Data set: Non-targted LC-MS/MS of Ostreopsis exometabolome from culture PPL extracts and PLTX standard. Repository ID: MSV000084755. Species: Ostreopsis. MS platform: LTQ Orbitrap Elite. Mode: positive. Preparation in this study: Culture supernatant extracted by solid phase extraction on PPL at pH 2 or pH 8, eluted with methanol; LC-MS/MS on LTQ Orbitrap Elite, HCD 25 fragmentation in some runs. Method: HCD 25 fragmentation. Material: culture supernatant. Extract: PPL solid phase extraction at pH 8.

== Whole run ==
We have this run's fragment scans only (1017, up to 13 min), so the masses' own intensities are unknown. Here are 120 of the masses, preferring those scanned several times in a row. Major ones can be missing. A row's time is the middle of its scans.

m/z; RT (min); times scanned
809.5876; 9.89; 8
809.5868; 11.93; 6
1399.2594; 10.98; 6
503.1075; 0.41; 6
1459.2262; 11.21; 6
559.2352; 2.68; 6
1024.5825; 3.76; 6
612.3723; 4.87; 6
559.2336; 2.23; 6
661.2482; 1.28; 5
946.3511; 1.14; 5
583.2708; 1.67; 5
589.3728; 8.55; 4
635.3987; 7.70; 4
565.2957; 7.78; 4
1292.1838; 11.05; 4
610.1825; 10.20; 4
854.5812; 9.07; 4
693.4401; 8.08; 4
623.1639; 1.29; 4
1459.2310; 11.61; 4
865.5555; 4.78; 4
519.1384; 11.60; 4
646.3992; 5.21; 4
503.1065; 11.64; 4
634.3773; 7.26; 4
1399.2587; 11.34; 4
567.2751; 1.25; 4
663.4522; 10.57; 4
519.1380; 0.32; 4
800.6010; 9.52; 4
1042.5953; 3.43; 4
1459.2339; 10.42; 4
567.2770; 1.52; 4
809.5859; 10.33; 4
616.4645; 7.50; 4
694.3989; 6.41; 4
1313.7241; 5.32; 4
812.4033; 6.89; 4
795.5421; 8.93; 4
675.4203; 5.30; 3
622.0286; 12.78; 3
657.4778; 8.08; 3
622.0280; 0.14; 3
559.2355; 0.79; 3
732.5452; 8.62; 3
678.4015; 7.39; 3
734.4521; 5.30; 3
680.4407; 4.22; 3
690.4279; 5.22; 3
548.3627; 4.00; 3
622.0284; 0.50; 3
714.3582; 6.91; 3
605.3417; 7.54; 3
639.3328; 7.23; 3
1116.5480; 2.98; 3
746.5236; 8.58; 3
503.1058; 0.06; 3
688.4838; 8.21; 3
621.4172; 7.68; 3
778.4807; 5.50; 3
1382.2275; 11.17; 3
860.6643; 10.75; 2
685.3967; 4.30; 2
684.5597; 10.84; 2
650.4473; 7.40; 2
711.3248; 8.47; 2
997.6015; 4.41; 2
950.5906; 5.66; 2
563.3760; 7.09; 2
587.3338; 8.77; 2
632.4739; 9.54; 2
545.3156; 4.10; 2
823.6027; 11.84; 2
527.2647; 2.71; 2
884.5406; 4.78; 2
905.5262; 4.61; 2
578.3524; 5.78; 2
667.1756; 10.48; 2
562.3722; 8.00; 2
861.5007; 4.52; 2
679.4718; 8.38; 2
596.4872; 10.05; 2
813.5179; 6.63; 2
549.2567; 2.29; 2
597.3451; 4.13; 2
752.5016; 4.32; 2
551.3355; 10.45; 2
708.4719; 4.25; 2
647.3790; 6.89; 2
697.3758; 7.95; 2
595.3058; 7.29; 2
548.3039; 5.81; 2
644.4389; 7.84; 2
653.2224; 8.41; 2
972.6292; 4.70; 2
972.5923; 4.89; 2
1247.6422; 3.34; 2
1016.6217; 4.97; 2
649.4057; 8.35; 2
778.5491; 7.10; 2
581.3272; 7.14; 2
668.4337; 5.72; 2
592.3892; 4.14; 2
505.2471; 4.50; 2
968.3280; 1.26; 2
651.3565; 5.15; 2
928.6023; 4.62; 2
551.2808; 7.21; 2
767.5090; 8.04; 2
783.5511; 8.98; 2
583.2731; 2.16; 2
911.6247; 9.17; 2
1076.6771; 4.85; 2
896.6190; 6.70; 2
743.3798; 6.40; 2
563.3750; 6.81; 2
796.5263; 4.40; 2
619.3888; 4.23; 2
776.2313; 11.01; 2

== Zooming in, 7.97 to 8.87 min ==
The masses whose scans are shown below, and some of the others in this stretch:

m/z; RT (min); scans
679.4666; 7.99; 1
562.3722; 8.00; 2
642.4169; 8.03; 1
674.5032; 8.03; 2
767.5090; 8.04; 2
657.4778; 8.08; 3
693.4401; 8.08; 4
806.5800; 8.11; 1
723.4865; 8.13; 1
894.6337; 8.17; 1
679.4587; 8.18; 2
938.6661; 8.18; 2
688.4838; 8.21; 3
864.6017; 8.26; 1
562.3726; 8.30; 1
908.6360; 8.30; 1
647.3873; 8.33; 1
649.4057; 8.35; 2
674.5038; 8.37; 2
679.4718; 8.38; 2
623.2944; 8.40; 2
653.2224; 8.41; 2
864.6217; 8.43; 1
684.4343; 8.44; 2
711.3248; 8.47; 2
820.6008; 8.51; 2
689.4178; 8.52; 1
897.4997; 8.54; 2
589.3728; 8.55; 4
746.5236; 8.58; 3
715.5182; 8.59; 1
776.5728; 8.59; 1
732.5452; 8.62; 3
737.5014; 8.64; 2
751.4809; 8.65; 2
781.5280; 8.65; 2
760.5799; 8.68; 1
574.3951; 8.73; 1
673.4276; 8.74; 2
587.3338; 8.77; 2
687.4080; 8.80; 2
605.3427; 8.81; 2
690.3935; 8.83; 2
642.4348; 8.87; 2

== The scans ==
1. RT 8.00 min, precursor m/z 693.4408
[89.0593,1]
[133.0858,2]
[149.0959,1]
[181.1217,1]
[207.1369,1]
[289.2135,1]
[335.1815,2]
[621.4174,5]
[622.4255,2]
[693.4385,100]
Small ions: 149.0959 C10H13O+, 89.0593 C4H9O2+. No formula scored well. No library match.

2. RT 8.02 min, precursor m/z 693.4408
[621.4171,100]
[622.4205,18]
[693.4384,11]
Tentative composition C33H66NaO13+. Confidence 0.62.
Candidates for C33H66O13 [M+Na]+, with the chance of each:
- CC(O)COC(C)COC(C)COC(C)COC(C)COC(C)COC(C)COC(C)COC(C)COC(C)COCCC(=O)O, p=0.49
- not listed, p=0.51

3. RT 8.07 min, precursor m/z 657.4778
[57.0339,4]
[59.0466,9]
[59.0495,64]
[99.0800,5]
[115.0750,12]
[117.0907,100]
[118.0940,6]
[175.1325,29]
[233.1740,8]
Likely PPG (11), CC(O)COC(C)COC(C)COC(C)COC(C)COC(C)COC(C)COC(C)COC(C)COC(C)COC(C)CO (C33H68O12, [M+H]+). Confidence 0.88. Likely class: Organooxygen compounds.
Candidates for C33H68O12 [M+H]+, with the chance of each:
- PPG (11), CC(O)COC(C)COC(C)COC(C)COC(C)COC(C)COC(C)COC(C)COC(C)COC(C)COC(C)CO, p=0.88
- not listed, p=0.12
Peaks:
- 59.0495: C3H7O+
- 99.0800: C6H11O+
- 115.0750: C6H11O2+
- 117.0907: C6H13O2+
- 175.1325: C9H19O3+
- 233.1740: C12H25O4+

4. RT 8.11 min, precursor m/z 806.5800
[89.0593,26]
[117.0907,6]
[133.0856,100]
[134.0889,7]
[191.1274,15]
Small ions: 117.0907 C6H13O2+, 89.0593 C4H9O2+. No formula scored well. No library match.

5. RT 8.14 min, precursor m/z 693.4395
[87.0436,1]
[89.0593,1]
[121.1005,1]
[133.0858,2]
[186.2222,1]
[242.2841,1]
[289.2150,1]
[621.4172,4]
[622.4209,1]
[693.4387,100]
C33H66NaO13+; most likely C33H66O13 as [M+Na]+. No structure assigned. Another ion of the same compound would help confirm this. Confidence 0.91.
Peaks:
- 87.0436: C4H7O2+
- 89.0593: C4H9O2+
- 121.1005: C9H13+
- 289.2150: C19H29O2+
- 693.4387: C33H66NaO13+ precursor

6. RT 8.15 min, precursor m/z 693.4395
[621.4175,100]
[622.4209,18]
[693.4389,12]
C33H66NaO13+; most likely C33H66O13 as [M+Na]+. No structure assigned. Another ion of the same compound would help confirm this. Confidence 0.91.

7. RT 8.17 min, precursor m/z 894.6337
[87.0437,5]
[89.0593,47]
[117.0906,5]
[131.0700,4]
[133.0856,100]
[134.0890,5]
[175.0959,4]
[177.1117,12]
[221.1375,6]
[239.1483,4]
Tentatively CCCCCCCCCCCOCCOCCOCCOCCOCCOCCOCCOCCOCCOCCOCCOCCOCCOCCOCCOCCO or a related isomer (C43H88O17, [M+NH4]+). Confidence 0.67.
Peaks:
- 87.0437: C4H7O2+
- 89.0593: C4H9O2+
- 117.0906: C6H13O2+
- 177.1117: C8H17O4+
- 221.1375: C10H21O5+

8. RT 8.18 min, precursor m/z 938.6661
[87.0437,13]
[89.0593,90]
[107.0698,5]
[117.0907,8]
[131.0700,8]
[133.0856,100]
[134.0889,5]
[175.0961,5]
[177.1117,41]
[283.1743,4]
Tentatively CCCCCCCCCCCOCCOCCOCCOCCOCCOCCOCCOCCOCCOCCOCCOCCOCCOCCOCCOCCOCCO or a related isomer (C45H92O18, [M+NH4]+). Confidence 0.50. Likely class: Organooxygen compounds.
Peaks:
- 87.0437: C4H7O2+
- 89.0593: C4H9O2+
- 107.0698: C4H11O3+
- 117.0907: C6H13O2+
- 131.0700: C6H11O3+
- 175.0961: C8H15O4+
- 177.1117: C8H17O4+
- 283.1743: C12H27O7+

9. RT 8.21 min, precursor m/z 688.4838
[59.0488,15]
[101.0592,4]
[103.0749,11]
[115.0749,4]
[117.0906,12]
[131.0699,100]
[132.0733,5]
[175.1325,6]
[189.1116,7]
C33H70NO13+; most likely C33H66O13 as [M+NH4]+. No structure assigned. Confidence 0.97.
Candidates for C33H66O13 [M+NH4]+, with the chance of each:
- CC(O)COC(C)COC(C)COC(C)COC(C)COC(C)COC(C)COC(C)COC(C)COC(C)COC(C)C(=O)O (in silico), p=0.12
- CC(O)COC(C)COC(C)COC(C)COC(C)COC(C)COC(C)COC(C)COC(C)COC(C)COCCC(=O)O, p=0.06
- not listed, p=0.82
Peaks:
- 59.0488: C3H7O+
- 103.0749: C5H11O2+
- 115.0749: C6H11O2+
- 117.0906: C6H13O2+
- 131.0699: C6H11O3+
- 175.1325: C9H19O3+
- 189.1116: C9H17O4+

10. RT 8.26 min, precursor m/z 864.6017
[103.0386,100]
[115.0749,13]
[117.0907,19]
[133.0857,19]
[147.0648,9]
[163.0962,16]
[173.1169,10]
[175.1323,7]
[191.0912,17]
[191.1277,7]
Small ions: 103.0386 C4H7O3+. No formula scored well. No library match.

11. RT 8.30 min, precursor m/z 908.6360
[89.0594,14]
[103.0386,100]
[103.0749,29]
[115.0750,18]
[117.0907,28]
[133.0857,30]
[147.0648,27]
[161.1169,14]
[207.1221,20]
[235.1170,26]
Small ions: 161.1169 C8H17O3+, 103.0386 C4H7O3+, 89.0594 C4H9O2+. No formula scored well. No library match.

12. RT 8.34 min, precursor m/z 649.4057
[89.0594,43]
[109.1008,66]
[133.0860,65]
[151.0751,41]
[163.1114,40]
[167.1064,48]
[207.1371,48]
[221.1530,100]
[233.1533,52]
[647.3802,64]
Small ions: 109.1008 C8H13+, 89.0594 C4H9O2+. Candidate ion formulas, none certain: C35H57N2O9+, score 0.09. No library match.

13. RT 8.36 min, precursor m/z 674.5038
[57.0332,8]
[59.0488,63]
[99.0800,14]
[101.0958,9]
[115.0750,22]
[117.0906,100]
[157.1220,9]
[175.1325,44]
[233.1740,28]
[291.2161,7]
Likely PPG (11), CC(O)COC(C)COC(C)COC(C)COC(C)COC(C)COC(C)COC(C)COC(C)COC(C)COC(C)CO (C33H68O12, [M+NH4]+). Confidence 0.90. Likely class: Organooxygen compounds.
Candidates for C33H68O12 [M+NH4]+, with the chance of each:
- PPG (11), CC(O)COC(C)COC(C)COC(C)COC(C)COC(C)COC(C)COC(C)COC(C)COC(C)COC(C)CO, p=0.90
- not listed, p=0.10
Peaks:
- 57.0332: C3H5O+
- 59.0488: C3H7O+
- 99.0800: C6H11O+
- 101.0958: C6H13O+
- 115.0750: C6H11O2+
- 117.0906: C6H13O2+
- 157.1220: C9H17O2+
- 175.1325: C9H19O3+
- 233.1740: C12H25O4+
- 291.2161: C15H31O5+

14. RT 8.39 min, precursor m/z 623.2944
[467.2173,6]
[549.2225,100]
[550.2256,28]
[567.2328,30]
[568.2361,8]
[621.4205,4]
Neutral losses: C4H8 to 567.2328. Candidate ion formulas, none certain: C32H44N2NaO9+, score 0.09. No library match.

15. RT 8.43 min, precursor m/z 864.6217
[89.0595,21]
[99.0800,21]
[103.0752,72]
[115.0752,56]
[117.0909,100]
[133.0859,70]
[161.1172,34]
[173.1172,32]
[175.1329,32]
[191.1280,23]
C42H90NO16+; most likely C42H86O16 as [M+NH4]+. No structure assigned. Confidence 0.77.
Peaks:
- 89.0595: C4H9O2+
- 99.0800: C6H11O+
- 103.0752: C5H11O2+
- 115.0752: C6H11O2+
- 117.0909: C6H13O2+
- 161.1172: C8H17O3+
- 173.1172: C9H17O3+
- 175.1329: C9H19O3+
- 191.1280: C9H19O4+

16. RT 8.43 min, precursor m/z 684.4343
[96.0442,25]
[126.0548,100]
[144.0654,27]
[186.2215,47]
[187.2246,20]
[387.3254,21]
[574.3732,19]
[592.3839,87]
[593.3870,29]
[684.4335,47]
Small ions: 144.0654 C6H10NO3+, 126.0548 C6H8NO2+, 96.0442 C5H6NO+. No formula scored well. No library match.

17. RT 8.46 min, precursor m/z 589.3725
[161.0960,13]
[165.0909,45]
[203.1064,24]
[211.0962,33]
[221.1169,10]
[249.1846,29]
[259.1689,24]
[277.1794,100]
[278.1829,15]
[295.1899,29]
Ion formula C34H53O8+; adduct and structure open. Confidence 0.95.
Peaks:
- 161.0960: C11H13O+
- 165.0909: C10H13O2+
- 203.1064: C13H15O2+
- 211.0962: C11H15O4+
- 221.1169: C13H17O3+
- 249.1846: C16H25O2+
- 259.1689: C17H23O2+
- 277.1794: C17H25O3+
- 295.1899: C17H27O4+

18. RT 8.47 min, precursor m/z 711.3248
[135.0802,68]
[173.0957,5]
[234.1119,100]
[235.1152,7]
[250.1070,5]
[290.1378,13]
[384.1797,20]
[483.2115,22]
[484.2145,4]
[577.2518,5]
Tentative composition C41H47N2O9+. Confidence 0.71.
Peaks:
- 135.0802: C9H11O+
- 173.0957: C12H13O+
- 234.1119: C13H16NO3+
- 250.1070: C13H16NO4+
- 290.1378: C16H20NO4+
- 384.1797: C22H26NO5+
- 483.2115: C26H31N2O7+
- 577.2518: C32H37N2O8+

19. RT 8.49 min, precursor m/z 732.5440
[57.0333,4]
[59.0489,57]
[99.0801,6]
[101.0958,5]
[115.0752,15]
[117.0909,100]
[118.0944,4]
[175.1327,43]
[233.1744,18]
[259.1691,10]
C36H74O13, seen as [M+NH4]+; assigned to PPG (12), CC(O)COC(C)COC(C)COC(C)COC(C)COC(C)COC(C)COC(C)COC(C)COC(C)COC(C)COC(C)CO. Confidence 0.92.
Candidates for C36H74O13 [M+NH4]+, with the chance of each:
- PPG (12), CC(O)COC(C)COC(C)COC(C)COC(C)COC(C)COC(C)COC(C)COC(C)COC(C)COC(C)COC(C)CO, p=0.92
- not listed, p=0.08
Peaks:
- 57.0333: C3H5O+
- 59.0489: C3H7O+
- 99.0801: C6H11O+
- 101.0958: C6H13O+
- 115.0752: C6H11O2+
- 117.0909: C6H13O2+
- 175.1327: C9H19O3+
- 233.1744: C12H25O4+
- 259.1691: C17H23O2+

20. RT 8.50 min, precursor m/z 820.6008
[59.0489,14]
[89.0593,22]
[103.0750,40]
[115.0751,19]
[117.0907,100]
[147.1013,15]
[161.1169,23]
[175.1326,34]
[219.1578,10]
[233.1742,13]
Tentative composition C40H86NO15+. Confidence 0.53.
Candidates for C40H82O15 [M+NH4]+, with the chance of each:
- CC(CO)OCC(C)OCC(C)OCC(C)OCC(C)OCC(C)OCC(C)OCC(C)OCC(C)OCC(C)OCC(C)OCC(C)OCCOCCO (in silico), p=0.10
- not listed, p=0.90
Peaks:
- 59.0489: C3H7O+
- 89.0593: C4H9O2+
- 103.0750: C5H11O2+
- 115.0751: C6H11O2+
- 117.0907: C6H13O2+
- 147.1013: C7H15O3+
- 161.1169: C8H17O3+
- 175.1326: C9H19O3+
- 219.1578: C11H23O4+
- 233.1742: C12H25O4+

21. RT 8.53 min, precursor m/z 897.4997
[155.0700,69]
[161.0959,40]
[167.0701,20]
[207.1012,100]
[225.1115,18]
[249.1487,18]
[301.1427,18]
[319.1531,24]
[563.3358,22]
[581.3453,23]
Small ions: 155.0700 C8H11O3+. No formula scored well. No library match.

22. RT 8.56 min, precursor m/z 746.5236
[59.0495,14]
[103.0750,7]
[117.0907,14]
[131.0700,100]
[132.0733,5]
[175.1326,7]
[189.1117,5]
C36H76NO14+; most likely C36H72O14 as [M+NH4]+. No structure assigned. Confidence 0.74.
Candidates for C36H72O14 [M+NH4]+, with the chance of each:
- CC(O)COC(C)COC(C)COC(C)COC(C)COC(C)COC(C)COC(C)COC(C)COC(C)COC(C)COC(C)C(=O)O (in silico), p=0.10
- CC(O)COC(C)COC(C)COC(C)COC(C)COC(C)COC(C)COC(C)COC(C)COC(C)COC(C)COCCC(=O)O, p=0.05
- not listed, p=0.85
Peaks:
- 59.0495: C3H7O+
- 103.0750: C5H11O2+
- 117.0907: C6H13O2+
- 131.0700: C6H11O3+
- 175.1326: C9H19O3+
- 189.1117: C9H17O4+

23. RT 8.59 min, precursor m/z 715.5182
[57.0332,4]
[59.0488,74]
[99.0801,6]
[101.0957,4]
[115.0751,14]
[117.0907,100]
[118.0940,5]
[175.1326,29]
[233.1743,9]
Comes out with scan 19, and the two masses fit one molecule, C36H74O13, as [M+NH4]+ there and [M+H]+ here. C36H74O13, seen as [M+H]+; assigned to PPG (12), CC(O)COC(C)COC(C)COC(C)COC(C)COC(C)COC(C)COC(C)COC(C)COC(C)COC(C)COC(C)CO. Confidence 0.94. Likely class: Organooxygen compounds.
Candidates for C36H74O13 [M+H]+, with the chance of each:
- PPG (12), CC(O)COC(C)COC(C)COC(C)COC(C)COC(C)COC(C)COC(C)COC(C)COC(C)COC(C)COC(C)CO, p=0.94
- not listed, p=0.06
Peaks:
- 57.0332: C3H5O+
- 59.0488: C3H7O+
- 99.0801: C6H11O+
- 115.0751: C6H11O2+
- 117.0907: C6H13O2+
- 175.1326: C9H19O3+
- 233.1743: C12H25O4+

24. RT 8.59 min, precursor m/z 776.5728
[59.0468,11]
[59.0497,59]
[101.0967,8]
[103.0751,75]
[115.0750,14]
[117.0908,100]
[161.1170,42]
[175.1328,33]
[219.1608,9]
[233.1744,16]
C38H82NO14+; most likely C38H78O14 as [M+NH4]+. No structure assigned. Confidence 0.75.
Candidates for C38H78O14 [M+NH4]+, with the chance of each:
- CCOCC(O)COC(C)COC(C)COC(C)COC(C)COC(C)COC(C)COC(C)COC(C)COC(C)COC(C)COC(C)CO, p=0.13
- CC(O)COC(C)COC(C)COC(C)COC(C)COC(C)COC(C)COC(C)COC(C)COC(C)COC(C)COC(C)COCCO (in silico), p=0.08
- CC(CO)OCC(C)OCC(C)OCC(C)OCC(C)OCC(C)OCC(C)OCC(C)OCC(C)OCC(C)OCC(C)OCC(C)OCCO (in silico), p=0.06
- not listed, p=0.73
Peaks:
- 59.0497: C3H7O+
- 101.0967: C6H13O+
- 103.0751: C5H11O2+
- 115.0750: C6H11O2+
- 117.0908: C6H13O2+
- 161.1170: C8H17O3+
- 175.1328: C9H19O3+
- 233.1744: C12H25O4+

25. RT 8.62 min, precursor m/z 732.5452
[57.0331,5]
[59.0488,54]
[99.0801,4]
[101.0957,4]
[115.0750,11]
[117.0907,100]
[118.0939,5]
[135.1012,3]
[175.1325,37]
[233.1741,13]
C36H74O13, seen as [M+NH4]+; assigned to PPG (12), CC(O)COC(C)COC(C)COC(C)COC(C)COC(C)COC(C)COC(C)COC(C)COC(C)COC(C)COC(C)CO. Confidence 0.93.
Candidates for C36H74O13 [M+NH4]+, with the chance of each:
- PPG (12), CC(O)COC(C)COC(C)COC(C)COC(C)COC(C)COC(C)COC(C)COC(C)COC(C)COC(C)COC(C)CO, p=0.93
- not listed, p=0.07
Peaks:
- 57.0331: C3H5O+
- 59.0488: C3H7O+
- 99.0801: C6H11O+
- 115.0750: C6H11O2+
- 117.0907: C6H13O2+
- 175.1325: C9H19O3+
- 233.1741: C12H25O4+

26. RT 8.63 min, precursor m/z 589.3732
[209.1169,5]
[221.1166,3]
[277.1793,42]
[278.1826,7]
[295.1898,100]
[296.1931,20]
Tentative composition C34H53O8+. Confidence 0.84.
Peaks:
- 209.1169: C12H17O3+
- 277.1793: C17H25O3+
- 295.1898: C17H27O4+

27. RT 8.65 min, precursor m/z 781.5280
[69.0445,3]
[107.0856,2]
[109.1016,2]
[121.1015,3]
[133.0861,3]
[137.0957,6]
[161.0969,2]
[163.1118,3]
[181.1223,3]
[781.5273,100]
Appears at about the same time as scan 24, and together they fit one molecule, C38H78O14, as [M+NH4]+ there and [M+Na]+ here. The ion is then C38H78NaO14+.
Peaks:
- 107.0856: C8H11+
- 109.1016: C8H13+
- 121.1015: C9H13+
- 137.0957: C9H13O+
- 163.1118: C11H15O+
- 181.1223: C11H17O2+
- 781.5273: C38H78NaO14+ precursor

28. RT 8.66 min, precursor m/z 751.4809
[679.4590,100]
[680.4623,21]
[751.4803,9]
Elutes with scan 22, and together they fit one molecule, C36H72O14, as [M+NH4]+ there and [M+Na]+ here. So this ion is probably C36H72NaO14+.

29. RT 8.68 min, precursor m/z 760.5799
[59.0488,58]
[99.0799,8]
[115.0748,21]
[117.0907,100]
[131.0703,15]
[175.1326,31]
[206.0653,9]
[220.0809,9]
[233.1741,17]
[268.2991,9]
Small ions: 131.0703 C6H11O3+, 59.0488 C3H7O+. No formula scored well. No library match.

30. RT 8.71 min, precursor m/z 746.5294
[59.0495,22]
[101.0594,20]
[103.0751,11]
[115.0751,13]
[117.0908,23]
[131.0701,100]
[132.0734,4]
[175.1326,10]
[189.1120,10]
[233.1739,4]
C36H76NO14+; most likely C36H72O14 as [M+NH4]+. No structure assigned. Confidence 0.72.
Candidates for C36H72O14 [M+NH4]+, with the chance of each:
- CC(O)COC(C)COC(C)COC(C)COC(C)COC(C)COC(C)COC(C)COC(C)COC(C)COC(C)COC(C)C(=O)O (in silico), p=0.10
- CC(O)COC(C)COC(C)COC(C)COC(C)COC(C)COC(C)COC(C)COC(C)COC(C)COC(C)COCCC(=O)O, p=0.05
- not listed, p=0.85
Peaks:
- 59.0495: C3H7O+
- 101.0594: C5H9O2+
- 103.0751: C5H11O2+
- 115.0751: C6H11O2+
- 117.0908: C6H13O2+
- 131.0701: C6H11O3+
- 175.1326: C9H19O3+
- 189.1120: C9H17O4+

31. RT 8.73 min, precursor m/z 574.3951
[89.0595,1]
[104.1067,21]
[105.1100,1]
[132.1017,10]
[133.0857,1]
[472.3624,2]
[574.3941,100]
Small ions: 132.1017 C6H14NO2+, 104.1067 C5H14NO+. Candidate ion formulas, none certain: C30H56NO9+, score 0.81. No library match.

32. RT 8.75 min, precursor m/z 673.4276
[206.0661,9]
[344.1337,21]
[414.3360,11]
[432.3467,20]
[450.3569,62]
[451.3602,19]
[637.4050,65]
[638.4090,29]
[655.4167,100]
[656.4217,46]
Neutral losses: H2O to 655.4167, 2 H2O to 637.4050. No formula scored well. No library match.

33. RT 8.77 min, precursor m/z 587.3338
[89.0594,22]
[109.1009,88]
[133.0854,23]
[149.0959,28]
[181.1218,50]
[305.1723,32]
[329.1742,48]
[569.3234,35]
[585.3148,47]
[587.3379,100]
Neutral losses: H2O to 569.3234. Small ions: 149.0959 C10H13O+, 109.1009 C8H13+, 89.0594 C4H9O2+. No formula scored well. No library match.

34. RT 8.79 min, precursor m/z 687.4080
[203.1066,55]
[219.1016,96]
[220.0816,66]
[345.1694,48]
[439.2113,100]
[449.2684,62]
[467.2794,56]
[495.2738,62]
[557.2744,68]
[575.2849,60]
No formula scored well. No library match.

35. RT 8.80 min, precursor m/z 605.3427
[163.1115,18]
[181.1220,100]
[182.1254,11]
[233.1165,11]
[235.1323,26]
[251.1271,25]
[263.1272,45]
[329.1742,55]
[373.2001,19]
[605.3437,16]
Small ions: 163.1115 C11H15O+. Candidate ion formulas, none certain: C32H49N2O9+, score 0.25. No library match.

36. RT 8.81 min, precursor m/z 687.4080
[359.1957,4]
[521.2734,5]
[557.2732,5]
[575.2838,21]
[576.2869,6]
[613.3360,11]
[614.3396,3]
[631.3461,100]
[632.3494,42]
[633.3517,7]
Neutral losses: C4H8 to 631.3461. Candidate ion formulas, none certain: C37H60NaO10+, score 0.14. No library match.

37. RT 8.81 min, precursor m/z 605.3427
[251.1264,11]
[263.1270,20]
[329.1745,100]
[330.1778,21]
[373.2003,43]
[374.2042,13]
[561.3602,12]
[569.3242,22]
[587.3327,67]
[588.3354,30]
Tentative composition C32H49N2O9+. Confidence 0.61.
Peaks:
- 251.1264: C14H19O4+
- 263.1270: C15H19O4+
- 329.1745: C20H25O4+
- 373.2003: C22H29O5+
- 587.3327: C32H47N2O8+

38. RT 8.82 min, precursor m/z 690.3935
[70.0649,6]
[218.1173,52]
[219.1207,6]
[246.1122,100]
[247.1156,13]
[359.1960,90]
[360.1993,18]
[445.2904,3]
Tentative composition C36H56N3O10+. Another ion of the same compound would help confirm this. Confidence 0.65.
Peaks:
- 70.0649: C4H8N+
- 218.1173: C13H16NO2+
- 246.1122: C14H16NO3+
- 359.1960: C20H27N2O4+

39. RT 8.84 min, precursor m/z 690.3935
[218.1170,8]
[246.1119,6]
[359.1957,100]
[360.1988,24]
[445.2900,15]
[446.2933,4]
Tentative composition C36H56N3O10+. Another ion of the same compound would help confirm this. Confidence 0.68.
Peaks:
- 218.1170: C13H16NO2+
- 246.1119: C14H16NO3+
- 359.1957: C20H27N2O4+
- 445.2900: C22H41N2O7+

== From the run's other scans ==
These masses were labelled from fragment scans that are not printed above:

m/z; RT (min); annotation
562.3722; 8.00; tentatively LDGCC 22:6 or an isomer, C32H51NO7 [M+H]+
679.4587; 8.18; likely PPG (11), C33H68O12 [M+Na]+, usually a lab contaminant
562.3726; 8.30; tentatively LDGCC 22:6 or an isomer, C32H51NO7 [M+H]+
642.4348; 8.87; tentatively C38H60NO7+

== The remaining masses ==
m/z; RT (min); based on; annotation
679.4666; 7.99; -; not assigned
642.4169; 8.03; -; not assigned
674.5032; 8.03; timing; probably [M+NH4]+ of the molecule that gives 657.4778 (likely PPG (11)), usually a lab contaminant
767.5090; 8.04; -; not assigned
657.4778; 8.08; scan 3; likely PPG (11), C33H68O12 [M+H]+, usually a lab contaminant
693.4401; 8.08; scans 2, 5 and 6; probably C33H66O13 [M+Na]+
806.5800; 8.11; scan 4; not assigned
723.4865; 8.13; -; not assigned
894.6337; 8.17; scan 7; tentatively CCCCCCCCCCCOCCOCCOCCOCCOCCOCCOCCOCCOCCOCCOCCOCCOCCOCCOCCOCCO or an isomer, C43H88O17 [M+NH4]+, usually a lab contaminant
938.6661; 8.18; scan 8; tentatively CCCCCCCCCCCOCCOCCOCCOCCOCCOCCOCCOCCOCCOCCOCCOCCOCCOCCOCCOCCOCCO or an isomer, C45H92O18 [M+NH4]+, usually a lab contaminant
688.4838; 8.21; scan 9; probably C33H66O13 [M+NH4]+
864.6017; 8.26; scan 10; not assigned
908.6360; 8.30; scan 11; not assigned
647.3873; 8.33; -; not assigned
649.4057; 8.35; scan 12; not assigned
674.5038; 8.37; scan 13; likely PPG (11), C33H68O12 [M+NH4]+, usually a lab contaminant
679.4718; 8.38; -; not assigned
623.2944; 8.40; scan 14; not assigned
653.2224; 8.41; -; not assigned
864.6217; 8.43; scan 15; probably C42H86O16 [M+NH4]+
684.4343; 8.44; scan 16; not assigned
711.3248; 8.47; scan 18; tentatively C41H47N2O9+
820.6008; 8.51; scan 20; tentatively C40H86NO15+
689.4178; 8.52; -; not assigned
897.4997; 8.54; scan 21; not assigned
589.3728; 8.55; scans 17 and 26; C34H53O8+
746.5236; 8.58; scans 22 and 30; probably C36H72O14 [M+NH4]+
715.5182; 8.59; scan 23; PPG (12), C36H74O13 [M+H]+, usually a lab contaminant
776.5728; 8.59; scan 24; probably C38H78O14 [M+NH4]+
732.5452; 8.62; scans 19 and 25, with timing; probably [M+NH4]+ of the molecule that gives 715.5182 (PPG (12)), usually a lab contaminant
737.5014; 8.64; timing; probably [M+Na]+ of the molecule that gives 715.5182 (PPG (12)), usually a lab contaminant
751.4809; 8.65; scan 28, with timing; probably [M+Na]+ of the molecule that gives 746.5236 (C36H72O14)
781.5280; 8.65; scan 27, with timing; probably [M+Na]+ of the molecule that gives 776.5728 (C38H78O14)
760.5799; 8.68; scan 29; not assigned
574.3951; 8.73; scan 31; not assigned
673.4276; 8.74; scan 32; not assigned
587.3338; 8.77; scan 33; not assigned
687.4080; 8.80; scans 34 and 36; not assigned
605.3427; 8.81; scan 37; tentatively C32H49N2O9+
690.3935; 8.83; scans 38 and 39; tentatively C36H56N3O10+

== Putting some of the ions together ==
- At 8.08 min, 2 masses probably come from one molecule, likely PPG (11) (C33H68O12), usually a lab contaminant: 657.4778 [M+H]+ and 674.5032 [M+NH4]+.
- At 8.58 min, 2 masses probably come from one molecule, C36H72O14: 746.5236 [M+NH4]+ and 751.4809 [M+Na]+.
- At 8.59 min, 3 masses probably come from one molecule, PPG (12) (C36H74O13), usually a lab contaminant: 715.5182 [M+H]+, 737.5014 [M+Na]+ and 732.5452 [M+NH4]+.
- At 8.59 min, 2 masses probably come from one molecule, C38H78O14: 776.5728 [M+NH4]+ and 781.5280 [M+Na]+.